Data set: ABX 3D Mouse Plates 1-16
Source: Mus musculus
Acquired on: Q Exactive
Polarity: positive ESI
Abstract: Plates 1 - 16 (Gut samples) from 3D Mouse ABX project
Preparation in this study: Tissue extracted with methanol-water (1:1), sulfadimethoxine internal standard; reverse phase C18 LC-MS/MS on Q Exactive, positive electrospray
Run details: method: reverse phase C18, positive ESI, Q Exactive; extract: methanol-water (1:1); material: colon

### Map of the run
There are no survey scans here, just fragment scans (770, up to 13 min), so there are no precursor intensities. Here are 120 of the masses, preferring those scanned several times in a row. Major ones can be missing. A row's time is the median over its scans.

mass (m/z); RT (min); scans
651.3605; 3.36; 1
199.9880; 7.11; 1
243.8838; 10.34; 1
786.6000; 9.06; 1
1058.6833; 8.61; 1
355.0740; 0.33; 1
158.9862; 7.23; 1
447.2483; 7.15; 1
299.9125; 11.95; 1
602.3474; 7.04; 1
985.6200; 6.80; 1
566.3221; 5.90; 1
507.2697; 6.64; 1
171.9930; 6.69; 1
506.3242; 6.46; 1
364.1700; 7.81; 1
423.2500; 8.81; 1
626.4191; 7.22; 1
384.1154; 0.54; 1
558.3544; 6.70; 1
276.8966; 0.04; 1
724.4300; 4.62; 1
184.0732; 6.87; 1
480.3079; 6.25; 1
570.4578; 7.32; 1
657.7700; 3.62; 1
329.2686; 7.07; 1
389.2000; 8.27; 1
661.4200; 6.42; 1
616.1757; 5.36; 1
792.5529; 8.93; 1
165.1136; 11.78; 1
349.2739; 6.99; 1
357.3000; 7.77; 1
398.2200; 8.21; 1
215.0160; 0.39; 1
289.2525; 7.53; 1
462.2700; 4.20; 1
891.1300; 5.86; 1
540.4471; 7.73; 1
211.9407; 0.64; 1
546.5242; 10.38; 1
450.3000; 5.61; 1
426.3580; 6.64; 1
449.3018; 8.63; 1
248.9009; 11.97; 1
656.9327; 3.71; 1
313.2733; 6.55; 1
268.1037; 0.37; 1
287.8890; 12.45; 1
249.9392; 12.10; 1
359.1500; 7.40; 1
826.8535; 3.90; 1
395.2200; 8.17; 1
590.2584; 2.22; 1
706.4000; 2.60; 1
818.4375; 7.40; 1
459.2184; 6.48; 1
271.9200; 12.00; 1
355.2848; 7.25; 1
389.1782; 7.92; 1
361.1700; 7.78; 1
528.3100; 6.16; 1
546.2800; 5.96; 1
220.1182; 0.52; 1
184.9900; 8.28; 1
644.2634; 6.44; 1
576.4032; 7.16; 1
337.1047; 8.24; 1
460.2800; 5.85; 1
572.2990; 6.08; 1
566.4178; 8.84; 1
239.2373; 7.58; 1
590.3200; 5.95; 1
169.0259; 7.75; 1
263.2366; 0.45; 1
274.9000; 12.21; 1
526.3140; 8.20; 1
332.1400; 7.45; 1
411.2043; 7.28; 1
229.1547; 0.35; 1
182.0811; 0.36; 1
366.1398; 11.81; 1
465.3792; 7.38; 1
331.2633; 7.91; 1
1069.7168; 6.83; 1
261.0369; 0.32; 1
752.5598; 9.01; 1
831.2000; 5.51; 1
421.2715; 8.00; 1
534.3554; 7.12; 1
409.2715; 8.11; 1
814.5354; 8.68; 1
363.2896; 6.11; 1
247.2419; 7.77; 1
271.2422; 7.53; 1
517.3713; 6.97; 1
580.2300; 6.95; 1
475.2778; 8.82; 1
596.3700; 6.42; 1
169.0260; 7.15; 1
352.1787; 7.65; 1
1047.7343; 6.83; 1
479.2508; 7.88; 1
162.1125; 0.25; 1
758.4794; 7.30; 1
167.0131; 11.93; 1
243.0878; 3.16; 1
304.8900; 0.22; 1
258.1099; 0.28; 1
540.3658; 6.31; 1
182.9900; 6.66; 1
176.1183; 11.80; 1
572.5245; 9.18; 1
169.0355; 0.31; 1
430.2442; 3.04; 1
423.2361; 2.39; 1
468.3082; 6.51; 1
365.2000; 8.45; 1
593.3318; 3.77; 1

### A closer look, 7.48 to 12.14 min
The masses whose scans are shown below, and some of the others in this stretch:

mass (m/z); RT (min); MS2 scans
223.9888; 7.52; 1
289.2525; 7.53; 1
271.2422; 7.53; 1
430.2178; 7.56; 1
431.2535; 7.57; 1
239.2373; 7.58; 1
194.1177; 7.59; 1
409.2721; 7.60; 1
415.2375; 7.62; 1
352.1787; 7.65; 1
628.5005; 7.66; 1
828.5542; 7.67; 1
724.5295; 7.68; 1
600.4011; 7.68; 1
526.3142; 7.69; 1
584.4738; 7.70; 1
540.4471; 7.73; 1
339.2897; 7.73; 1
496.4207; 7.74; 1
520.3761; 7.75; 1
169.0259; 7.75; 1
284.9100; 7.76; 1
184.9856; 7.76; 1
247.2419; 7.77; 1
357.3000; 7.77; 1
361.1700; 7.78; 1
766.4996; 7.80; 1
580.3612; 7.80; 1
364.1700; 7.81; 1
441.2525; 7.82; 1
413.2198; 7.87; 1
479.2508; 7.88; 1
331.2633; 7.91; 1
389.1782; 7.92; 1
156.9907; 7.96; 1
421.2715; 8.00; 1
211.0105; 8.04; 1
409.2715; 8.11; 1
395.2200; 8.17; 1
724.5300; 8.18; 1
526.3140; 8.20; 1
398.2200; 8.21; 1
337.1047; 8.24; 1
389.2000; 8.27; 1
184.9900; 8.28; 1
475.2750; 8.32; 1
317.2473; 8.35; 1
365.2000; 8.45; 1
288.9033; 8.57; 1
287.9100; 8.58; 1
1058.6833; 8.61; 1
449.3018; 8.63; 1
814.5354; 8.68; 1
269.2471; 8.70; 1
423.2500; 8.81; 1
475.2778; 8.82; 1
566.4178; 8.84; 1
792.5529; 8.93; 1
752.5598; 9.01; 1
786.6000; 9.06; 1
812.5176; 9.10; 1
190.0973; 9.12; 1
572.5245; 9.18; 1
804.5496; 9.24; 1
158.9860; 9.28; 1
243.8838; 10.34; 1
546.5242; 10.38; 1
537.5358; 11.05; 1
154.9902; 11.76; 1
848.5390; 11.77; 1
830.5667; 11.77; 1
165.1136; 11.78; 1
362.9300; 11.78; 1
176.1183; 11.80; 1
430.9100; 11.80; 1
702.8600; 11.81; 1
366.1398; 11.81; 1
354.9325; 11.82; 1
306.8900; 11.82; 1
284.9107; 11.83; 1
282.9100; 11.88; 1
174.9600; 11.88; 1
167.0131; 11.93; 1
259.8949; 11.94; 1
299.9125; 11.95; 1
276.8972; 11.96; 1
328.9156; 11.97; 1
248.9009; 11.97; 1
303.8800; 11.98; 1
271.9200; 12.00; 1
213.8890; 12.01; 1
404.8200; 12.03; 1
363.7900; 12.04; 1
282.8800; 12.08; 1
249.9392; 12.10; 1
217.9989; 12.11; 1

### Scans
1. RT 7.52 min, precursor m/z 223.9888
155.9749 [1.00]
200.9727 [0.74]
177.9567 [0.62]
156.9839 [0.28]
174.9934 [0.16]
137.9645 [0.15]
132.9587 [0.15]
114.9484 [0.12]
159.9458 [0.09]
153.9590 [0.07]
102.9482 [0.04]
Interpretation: Reads as inorganic or metal-containing ion.

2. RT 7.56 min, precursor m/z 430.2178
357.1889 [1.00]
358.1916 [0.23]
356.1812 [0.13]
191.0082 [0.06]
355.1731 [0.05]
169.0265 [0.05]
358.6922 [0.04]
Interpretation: Formula candidates: C19H32N3O8+ 0.12. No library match.

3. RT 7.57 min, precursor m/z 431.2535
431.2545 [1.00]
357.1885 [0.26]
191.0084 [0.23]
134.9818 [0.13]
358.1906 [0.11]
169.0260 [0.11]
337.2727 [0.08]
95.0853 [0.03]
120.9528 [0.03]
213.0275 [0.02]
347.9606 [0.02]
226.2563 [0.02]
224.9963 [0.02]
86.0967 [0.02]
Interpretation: Best ion formula, uncertain: C24H35N2O5+. This scan alone may not settle the call.

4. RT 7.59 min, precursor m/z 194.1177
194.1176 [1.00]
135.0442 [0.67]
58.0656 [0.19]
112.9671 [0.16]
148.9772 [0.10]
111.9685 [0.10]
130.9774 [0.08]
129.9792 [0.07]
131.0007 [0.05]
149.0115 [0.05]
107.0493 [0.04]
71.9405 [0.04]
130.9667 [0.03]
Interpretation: C11H16NO2+; most likely C11H16NO2 as [M]+. No structure assigned.
Annotated peaks:
  194.1176 C11H16NO2+ precursor
  135.0442 C8H7O2+
  107.0493 C7H7O+
  58.0656 C3H8N+
Chance of each structure for C11H16NO2 [M]+:
  0.51 (4-carboxyphenyl)methyl-trimethylazanium, C[N+](C)(C)Cc1ccc(C(=O)O)cc1
  0.49 none of these

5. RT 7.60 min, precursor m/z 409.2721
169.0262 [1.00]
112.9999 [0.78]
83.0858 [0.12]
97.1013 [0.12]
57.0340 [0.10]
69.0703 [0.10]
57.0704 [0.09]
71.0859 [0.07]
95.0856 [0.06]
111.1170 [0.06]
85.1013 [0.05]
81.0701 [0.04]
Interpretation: C20H42O6P+; most likely C20H41O6P as [M+H]+. No structure assigned.
Annotated peaks:
  169.0262 C4H10O5P+
  112.9999 CH6O4P+
  111.1170 C8H15+
  97.1013 C7H13+
  95.0856 C7H11+
  85.1013 C6H13+
  83.0858 C6H11+
  81.0701 C6H9+
  71.0859 C5H11+
  69.0703 C5H9+
  57.0704 C4H9+
  57.0340 C3H5O+
Chance of each structure for C20H41O6P [M+H]+:
  0.19 CCCCCCCCCCCCCCCC1OCC(COP(=O)(O)OC)O1 (in silico)
  0.81 none of these

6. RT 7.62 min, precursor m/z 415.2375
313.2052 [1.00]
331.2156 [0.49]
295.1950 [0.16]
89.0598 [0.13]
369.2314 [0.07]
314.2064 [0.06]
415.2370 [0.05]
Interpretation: Fragments with one fitting formula: 89.0598 C4H9O2+. Formula candidates: C19H35N4O4S+ 0.50. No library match.

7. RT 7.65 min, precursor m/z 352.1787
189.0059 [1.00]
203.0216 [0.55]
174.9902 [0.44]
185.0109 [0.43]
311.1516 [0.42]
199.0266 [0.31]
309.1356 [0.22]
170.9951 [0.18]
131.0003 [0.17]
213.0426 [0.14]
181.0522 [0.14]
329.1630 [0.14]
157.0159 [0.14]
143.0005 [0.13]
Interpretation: Reads as metal adduct ion.

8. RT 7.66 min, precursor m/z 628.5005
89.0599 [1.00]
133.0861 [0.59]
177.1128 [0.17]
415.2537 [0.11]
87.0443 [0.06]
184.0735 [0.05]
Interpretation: [M+NH4]+ of C32H66O10; a weak lead is CCCCCCCCCCCCCCOCCOCCOCCOCCOCCOCCOCCOCCOCCO or something close to it. Likely class: Organooxygen compounds.
Annotated peaks:
  415.2537 C18H39O10+
  177.1128 C8H17O4+
  133.0861 C6H13O3+
  89.0599 C4H9O2+
  87.0443 C4H7O2+

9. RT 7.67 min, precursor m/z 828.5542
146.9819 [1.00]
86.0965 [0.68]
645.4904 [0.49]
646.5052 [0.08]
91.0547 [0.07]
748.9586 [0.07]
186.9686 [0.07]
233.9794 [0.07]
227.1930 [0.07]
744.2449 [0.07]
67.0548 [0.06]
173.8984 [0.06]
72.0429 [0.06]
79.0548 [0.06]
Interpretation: C46H80NNaO8P+; most likely C46H80NO8P as [M+Na]+. No structure assigned. Likely class: Glycerophospholipids.
Annotated peaks:
  645.4904 C43H65O4+
  233.9794 C6H5NO7P+
  146.9819 C2H5NaO4P+
  91.0547 C7H7+
  86.0965 C5H12N+
  79.0548 C6H7+
  67.0548 C5H7+

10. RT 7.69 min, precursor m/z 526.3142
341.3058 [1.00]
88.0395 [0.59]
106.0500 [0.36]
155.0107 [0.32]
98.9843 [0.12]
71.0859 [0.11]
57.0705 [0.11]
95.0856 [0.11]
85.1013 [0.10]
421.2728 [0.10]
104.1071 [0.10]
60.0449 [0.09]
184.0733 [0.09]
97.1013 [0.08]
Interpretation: A weak lead: LPS 18:0, C24H48NO9P, [M+H]+.
Annotated peaks:
  421.2728 C21H42O6P+
  341.3058 C21H41O3+
  184.0733 C5H15NO4P+
  155.0107 C3H8O5P+
  106.0500 C3H8NO3+
  104.1071 C5H14NO+
  98.9843 H4O4P+
  97.1013 C7H13+
  95.0856 C7H11+
  88.0395 C3H6NO2+
  85.1013 C6H13+
  71.0859 C5H11+
  60.0449 C2H6NO+
  57.0705 C4H9+

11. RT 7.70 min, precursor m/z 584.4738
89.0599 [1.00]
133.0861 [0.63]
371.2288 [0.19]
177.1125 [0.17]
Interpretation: [M+NH4]+ of C30H62O9; a weak lead is CCCCCCCCCCCCCCOCCOCCOCCOCCOCCOCCOCCOCCO or something close to it. Likely class: Organooxygen compounds.
Annotated peaks:
  371.2288 C16H35O9+
  177.1125 C8H17O4+
  133.0861 C6H13O3+
  89.0599 C4H9O2+

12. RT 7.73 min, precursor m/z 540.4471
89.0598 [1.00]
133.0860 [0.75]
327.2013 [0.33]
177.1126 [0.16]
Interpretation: [M+NH4]+ of C28H58O8; a weak lead is CCCCCCCCCCCCCCOCCOCCOCCOCCOCCOCCOCCO or something close to it. Likely class: Organooxygen compounds.
Annotated peaks:
  327.2013 C14H31O8+

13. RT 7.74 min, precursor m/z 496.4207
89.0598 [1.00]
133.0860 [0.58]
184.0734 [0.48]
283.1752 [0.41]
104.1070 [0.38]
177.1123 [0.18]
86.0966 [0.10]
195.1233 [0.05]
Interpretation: Fragments with one fitting formula: 133.0860 C6H13O3+, 104.1070 C5H14NO+, 89.0598 C4H9O2+, 86.0966 C5H12N+. Often a marker: 133.0860 (polyethylene glycol unit), 104.1070 (choline), 89.0598 (polyethylene glycol unit); isomers are possible. No formula scored well. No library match.

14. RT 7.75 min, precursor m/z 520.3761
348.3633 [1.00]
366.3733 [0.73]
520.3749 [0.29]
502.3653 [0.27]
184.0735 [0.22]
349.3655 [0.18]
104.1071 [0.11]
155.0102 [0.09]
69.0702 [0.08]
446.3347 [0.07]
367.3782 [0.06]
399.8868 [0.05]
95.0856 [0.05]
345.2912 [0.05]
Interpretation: C27H55NO6P+; most likely C27H54NO6P as [M+H]+. No structure assigned. Likely class: Glycerophospholipids.
Annotated peaks:
  520.3749 C27H55NO6P+ precursor
  502.3653 C27H53NO5P+
  366.3733 C24H48NO+
  348.3633 C24H46N+
  184.0735 C5H15NO4P+
  155.0102 C3H8O5P+
  104.1071 C5H14NO+
  95.0856 C7H11+
  69.0702 C5H9+

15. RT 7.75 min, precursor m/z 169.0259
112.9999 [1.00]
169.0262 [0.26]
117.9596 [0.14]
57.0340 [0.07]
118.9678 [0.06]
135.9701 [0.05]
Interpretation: C4H10O5P+; most likely C4H9O5P as [M+H]+. No structure assigned. Likely class: Organic phosphoric acids and derivatives. This scan alone may not settle the call.
Annotated peaks:
  169.0262 C4H10O5P+ precursor
  112.9999 CH6O4P+
  57.0340 C3H5O+
Chance of each structure for C4H9O5P [M+H]+:
  0.12 methyl oxiran-2-ylmethyl hydrogen phosphate, COP(=O)(O)OCC1CO1
  0.03 COP1(=O)OCC(O)CO1
  0.85 none of these

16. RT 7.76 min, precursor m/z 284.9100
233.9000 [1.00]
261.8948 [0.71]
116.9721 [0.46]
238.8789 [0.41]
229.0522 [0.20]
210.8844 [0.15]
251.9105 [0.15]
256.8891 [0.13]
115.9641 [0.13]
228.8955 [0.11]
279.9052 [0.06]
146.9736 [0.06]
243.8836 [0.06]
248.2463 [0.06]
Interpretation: Reads as inorganic or metal-containing ion.

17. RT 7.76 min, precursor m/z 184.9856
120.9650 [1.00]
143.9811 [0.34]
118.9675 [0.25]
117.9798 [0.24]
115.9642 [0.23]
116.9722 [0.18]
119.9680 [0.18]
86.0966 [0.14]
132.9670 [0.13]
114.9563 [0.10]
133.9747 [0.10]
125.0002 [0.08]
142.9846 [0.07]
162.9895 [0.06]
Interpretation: Reads as inorganic or metal-containing ion.

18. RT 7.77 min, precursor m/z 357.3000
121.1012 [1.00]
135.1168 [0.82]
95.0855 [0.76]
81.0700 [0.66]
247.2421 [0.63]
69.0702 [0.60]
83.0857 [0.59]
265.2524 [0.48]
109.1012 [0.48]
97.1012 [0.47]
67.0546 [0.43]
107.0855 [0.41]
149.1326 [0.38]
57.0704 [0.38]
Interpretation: A weak lead: MG 18:1, C21H40O4, [M+H]+.
Annotated peaks:
  265.2524 C18H33O+
  247.2421 C18H31+
  149.1326 C11H17+
  135.1168 C10H15+
  121.1012 C9H13+
  109.1012 C8H13+
  107.0855 C8H11+
  97.1012 C7H13+
  95.0855 C7H11+
  83.0857 C6H11+
  81.0700 C6H9+
  69.0702 C5H9+
  67.0546 C5H7+
  57.0704 C4H9+

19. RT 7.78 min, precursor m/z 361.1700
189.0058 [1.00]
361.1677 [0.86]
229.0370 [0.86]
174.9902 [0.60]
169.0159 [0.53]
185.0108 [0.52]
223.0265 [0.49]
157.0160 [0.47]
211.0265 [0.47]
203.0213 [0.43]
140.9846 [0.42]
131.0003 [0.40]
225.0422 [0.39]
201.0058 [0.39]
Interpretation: Likely nickel adduct ion: NiC17H35O2S+.

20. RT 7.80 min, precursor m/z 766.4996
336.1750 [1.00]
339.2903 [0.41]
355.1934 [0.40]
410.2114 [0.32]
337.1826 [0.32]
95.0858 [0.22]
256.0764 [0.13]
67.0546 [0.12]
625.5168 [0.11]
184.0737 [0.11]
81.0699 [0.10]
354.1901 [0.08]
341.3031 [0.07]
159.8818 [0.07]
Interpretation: Fragments with one fitting formula: 95.0858 C7H11+, 81.0699 C6H9+, 67.0546 C5H7+. No formula scored well. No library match.

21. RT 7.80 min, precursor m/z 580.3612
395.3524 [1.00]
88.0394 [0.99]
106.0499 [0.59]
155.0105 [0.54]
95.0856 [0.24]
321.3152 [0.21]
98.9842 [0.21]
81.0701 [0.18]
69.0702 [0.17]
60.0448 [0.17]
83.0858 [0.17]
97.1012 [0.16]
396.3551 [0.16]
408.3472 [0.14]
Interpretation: A weak lead: LPS 22:1, C28H54NO9P, [M+H]+.
Annotated peaks:
  408.3472 C25H46NO3+
  395.3524 C25H47O3+
  321.3152 C22H41O+
  155.0105 C3H8O5P+
  106.0499 C3H8NO3+
  98.9842 H4O4P+
  97.1012 C7H13+
  95.0856 C7H11+
  88.0394 C3H6NO2+
  83.0858 C6H11+
  81.0701 C6H9+
  69.0702 C5H9+
  60.0448 C2H6NO+

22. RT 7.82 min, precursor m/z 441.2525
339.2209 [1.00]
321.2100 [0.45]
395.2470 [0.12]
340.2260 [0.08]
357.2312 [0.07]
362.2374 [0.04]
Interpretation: Neutral losses: CH2O2 to 395.2470. Formula candidates: C21H37N4O4S+ 0.39. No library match.

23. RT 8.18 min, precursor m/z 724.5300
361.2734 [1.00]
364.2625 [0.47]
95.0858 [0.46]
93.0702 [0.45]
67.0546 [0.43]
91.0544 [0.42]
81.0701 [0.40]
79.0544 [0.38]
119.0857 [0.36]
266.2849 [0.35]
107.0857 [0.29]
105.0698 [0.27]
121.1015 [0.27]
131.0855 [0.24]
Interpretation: Best ion formula, uncertain: C41H75NO7P+. This scan alone may not settle the call.
Annotated peaks:
  361.2734 C23H37O3+
  266.2849 C18H36N+
  131.0855 C10H11+
  121.1015 C9H13+
  119.0857 C9H11+
  107.0857 C8H11+
  105.0698 C8H9+
  95.0858 C7H11+
  93.0702 C7H9+
  91.0544 C7H7+
  81.0701 C6H9+
  79.0544 C6H7+
  67.0546 C5H7+

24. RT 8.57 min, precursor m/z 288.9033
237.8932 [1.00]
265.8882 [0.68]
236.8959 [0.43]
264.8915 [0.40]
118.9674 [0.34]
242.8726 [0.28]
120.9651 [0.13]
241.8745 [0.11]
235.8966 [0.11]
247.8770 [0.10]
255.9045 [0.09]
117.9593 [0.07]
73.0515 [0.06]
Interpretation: Reads as inorganic or metal-containing ion.

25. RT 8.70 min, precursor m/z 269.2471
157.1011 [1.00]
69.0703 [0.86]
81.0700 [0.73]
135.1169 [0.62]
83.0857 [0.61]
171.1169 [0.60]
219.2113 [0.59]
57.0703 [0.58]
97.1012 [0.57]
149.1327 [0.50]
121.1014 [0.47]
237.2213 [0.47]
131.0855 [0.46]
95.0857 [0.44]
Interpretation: Composition C17H33O2+; not identified further.
Annotated peaks:
  237.2213 C16H29O+
  219.2113 C16H27+
  135.1169 C10H15+
  121.1014 C9H13+
  97.1012 C7H13+
  95.0857 C7H11+
  83.0857 C6H11+
  81.0700 C6H9+
  69.0703 C5H9+
  57.0703 C4H9+

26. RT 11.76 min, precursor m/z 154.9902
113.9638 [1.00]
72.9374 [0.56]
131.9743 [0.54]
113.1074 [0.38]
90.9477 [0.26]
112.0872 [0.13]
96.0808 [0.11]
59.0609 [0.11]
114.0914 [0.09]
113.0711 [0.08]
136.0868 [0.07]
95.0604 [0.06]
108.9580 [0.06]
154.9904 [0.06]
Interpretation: Likely iron adduct ion: FeC4H7N2O+.

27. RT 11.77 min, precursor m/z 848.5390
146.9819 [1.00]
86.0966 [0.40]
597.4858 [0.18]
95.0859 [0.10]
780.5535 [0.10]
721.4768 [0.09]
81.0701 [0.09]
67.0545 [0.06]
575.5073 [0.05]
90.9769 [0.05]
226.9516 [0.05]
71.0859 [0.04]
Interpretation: Fragments with one fitting formula: 95.0859 C7H11+, 86.0966 C5H12N+, 81.0701 C6H9+, 67.0545 C5H7+. Often a marker: 86.0966 (leucine or isoleucine immonium); isomers are possible. No formula scored well. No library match.

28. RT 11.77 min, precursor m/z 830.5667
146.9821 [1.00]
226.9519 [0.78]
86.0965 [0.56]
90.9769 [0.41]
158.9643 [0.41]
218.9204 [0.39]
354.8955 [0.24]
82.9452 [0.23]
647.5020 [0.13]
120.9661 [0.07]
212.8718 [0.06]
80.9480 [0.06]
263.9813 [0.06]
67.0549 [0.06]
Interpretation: Best ion formula, uncertain: C46H82NNaO8P+. Much of the strong signal is not assigned to this ion.

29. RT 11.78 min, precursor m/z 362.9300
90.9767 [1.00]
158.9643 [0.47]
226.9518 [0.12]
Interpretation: Reads as salt cluster ion.

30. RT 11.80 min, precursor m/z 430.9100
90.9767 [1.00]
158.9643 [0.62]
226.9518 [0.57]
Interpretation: Reads as salt cluster ion.

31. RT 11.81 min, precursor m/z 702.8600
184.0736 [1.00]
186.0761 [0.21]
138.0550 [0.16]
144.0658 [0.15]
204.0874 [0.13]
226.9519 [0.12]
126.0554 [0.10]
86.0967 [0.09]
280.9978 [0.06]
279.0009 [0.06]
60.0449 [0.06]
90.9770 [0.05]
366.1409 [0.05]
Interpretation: Fragments with one fitting formula: 144.0658 C6H10NO3+, 138.0550 C7H8NO2+, 126.0554 C6H8NO2+, 86.0967 C5H12N+, 60.0449 C2H6NO+. No formula scored well. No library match.

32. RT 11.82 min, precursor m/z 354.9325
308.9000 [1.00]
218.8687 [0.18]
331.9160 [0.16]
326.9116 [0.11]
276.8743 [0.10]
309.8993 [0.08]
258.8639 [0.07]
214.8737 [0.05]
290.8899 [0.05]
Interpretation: Reads as inorganic or metal-containing ion.

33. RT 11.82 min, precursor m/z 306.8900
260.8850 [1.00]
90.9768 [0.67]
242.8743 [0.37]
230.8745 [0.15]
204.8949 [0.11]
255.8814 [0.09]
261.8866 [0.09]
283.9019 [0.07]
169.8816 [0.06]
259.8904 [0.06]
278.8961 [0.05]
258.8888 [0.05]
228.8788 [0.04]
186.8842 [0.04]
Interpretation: Reads as inorganic or metal-containing ion.

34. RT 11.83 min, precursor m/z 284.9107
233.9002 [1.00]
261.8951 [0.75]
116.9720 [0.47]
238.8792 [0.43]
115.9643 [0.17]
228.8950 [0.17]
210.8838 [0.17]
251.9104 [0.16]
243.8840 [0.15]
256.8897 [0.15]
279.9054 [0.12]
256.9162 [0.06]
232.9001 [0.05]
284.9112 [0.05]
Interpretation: Reads as inorganic or metal-containing ion.

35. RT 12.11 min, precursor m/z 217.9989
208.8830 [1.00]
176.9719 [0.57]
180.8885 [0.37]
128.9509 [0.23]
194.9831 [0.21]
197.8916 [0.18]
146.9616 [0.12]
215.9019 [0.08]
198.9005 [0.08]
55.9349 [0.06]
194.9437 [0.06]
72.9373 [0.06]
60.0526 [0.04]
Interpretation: Reads as inorganic or metal-containing ion.

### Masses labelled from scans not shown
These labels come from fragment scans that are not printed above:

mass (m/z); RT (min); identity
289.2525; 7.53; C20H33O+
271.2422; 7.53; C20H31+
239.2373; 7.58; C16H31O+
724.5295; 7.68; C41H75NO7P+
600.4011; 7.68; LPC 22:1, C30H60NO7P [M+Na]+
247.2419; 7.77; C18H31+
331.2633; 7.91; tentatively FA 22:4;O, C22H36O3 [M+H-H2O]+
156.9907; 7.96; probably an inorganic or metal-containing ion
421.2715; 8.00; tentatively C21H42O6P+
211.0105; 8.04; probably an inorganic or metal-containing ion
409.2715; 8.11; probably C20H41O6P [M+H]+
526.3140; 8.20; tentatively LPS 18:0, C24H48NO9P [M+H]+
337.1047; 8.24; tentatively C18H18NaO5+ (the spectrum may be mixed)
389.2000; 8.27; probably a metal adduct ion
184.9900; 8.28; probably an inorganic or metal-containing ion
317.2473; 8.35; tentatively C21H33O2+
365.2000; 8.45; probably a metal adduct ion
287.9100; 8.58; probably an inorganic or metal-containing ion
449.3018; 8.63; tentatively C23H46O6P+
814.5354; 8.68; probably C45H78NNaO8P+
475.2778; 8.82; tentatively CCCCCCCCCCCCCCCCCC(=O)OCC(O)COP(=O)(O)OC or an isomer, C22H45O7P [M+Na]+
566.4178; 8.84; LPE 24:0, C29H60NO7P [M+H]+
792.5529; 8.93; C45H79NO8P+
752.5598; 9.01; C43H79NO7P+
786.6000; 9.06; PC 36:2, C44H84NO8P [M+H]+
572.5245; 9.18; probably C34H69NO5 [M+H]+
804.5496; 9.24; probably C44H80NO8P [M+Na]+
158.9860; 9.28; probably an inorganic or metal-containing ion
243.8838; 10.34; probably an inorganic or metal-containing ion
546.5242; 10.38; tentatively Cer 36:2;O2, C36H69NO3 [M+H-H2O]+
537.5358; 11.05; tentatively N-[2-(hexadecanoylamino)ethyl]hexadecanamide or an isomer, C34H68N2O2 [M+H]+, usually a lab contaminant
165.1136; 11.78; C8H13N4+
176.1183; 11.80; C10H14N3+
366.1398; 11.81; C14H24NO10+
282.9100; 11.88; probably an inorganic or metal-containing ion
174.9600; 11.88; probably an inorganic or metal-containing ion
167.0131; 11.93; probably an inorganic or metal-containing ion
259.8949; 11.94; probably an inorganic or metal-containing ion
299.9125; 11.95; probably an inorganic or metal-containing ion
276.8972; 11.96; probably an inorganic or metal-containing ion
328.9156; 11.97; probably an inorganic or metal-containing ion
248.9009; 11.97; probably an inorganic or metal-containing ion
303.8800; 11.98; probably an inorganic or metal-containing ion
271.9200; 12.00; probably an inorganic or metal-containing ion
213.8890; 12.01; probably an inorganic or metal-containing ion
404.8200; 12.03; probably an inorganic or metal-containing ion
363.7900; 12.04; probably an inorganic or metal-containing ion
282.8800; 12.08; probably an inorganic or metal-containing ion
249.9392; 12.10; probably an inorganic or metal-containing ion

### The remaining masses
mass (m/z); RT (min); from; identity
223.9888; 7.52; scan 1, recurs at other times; probably an inorganic or metal-containing ion (perhaps background, or a peak's tail)
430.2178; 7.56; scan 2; no label
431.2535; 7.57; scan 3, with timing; tentatively C24H35N2O5+, though it may just be [M+Na]+ of the molecule that gives 409.2721 (C20H41O6P)
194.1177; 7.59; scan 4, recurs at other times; probably C11H16NO2 [M]+ (perhaps background, or a peak's tail)
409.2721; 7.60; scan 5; probably C20H41O6P [M+H]+
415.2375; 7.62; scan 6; no label
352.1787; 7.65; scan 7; probably a metal adduct ion
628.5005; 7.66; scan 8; tentatively CCCCCCCCCCCCCCOCCOCCOCCOCCOCCOCCOCCOCCOCCO or an isomer, C32H66O10 [M+NH4]+, usually a lab contaminant
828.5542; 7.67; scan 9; probably C46H80NO8P [M+Na]+
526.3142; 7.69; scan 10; tentatively LPS 18:0, C24H48NO9P [M+H]+
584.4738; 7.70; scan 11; tentatively CCCCCCCCCCCCCCOCCOCCOCCOCCOCCOCCOCCOCCO or an isomer, C30H62O9 [M+NH4]+, usually a lab contaminant
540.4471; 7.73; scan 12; tentatively CCCCCCCCCCCCCCOCCOCCOCCOCCOCCOCCOCCO or an isomer, C28H58O8 [M+NH4]+, usually a lab contaminant
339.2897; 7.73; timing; probably [M+H-H2O]+ of the molecule that gives 357.3000 (tentatively MG 18:1)
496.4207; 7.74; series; likely a PEG-type polymer or detergent, in a series with steps of C2H4O
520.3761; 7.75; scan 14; probably C27H54NO6P [M+H]+
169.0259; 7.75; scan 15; probably C4H9O5P [M+H]+
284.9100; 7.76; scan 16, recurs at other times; probably an inorganic or metal-containing ion (perhaps background, or a peak's tail)
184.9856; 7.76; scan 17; probably an inorganic or metal-containing ion
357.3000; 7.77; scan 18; tentatively MG 18:1, C21H40O4 [M+H]+
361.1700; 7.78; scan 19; probably a nickel adduct ion
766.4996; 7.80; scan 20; no label
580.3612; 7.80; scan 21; tentatively LPS 22:1, C28H54NO9P [M+H]+
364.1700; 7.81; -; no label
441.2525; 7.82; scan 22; no label
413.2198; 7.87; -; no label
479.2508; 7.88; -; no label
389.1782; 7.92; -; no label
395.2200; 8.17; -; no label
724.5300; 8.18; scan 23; tentatively C41H75NO7P+
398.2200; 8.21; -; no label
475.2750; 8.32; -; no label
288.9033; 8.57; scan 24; probably an inorganic or metal-containing ion
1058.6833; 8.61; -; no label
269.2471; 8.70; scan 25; C17H33O2+
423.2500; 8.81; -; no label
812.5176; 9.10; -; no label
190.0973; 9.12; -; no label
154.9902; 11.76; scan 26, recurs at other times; probably an iron adduct ion (perhaps background, or a peak's tail)
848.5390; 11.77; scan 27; no label
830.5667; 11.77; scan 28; tentatively C46H82NNaO8P+ (the spectrum may be mixed)
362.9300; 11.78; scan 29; probably a salt cluster ion
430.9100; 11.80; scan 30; probably a salt cluster ion
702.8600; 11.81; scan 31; no label
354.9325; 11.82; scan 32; probably an inorganic or metal-containing ion
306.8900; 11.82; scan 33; probably an inorganic or metal-containing ion
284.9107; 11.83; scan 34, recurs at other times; probably an inorganic or metal-containing ion (perhaps background, or a peak's tail)
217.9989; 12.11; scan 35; probably an inorganic or metal-containing ion

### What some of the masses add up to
- At 7.77 min, 2 masses probably come from one molecule, tentatively MG 18:1 (C21H40O4): 357.3000 [M+H]+ and 339.2897 [M+H-H2O]+.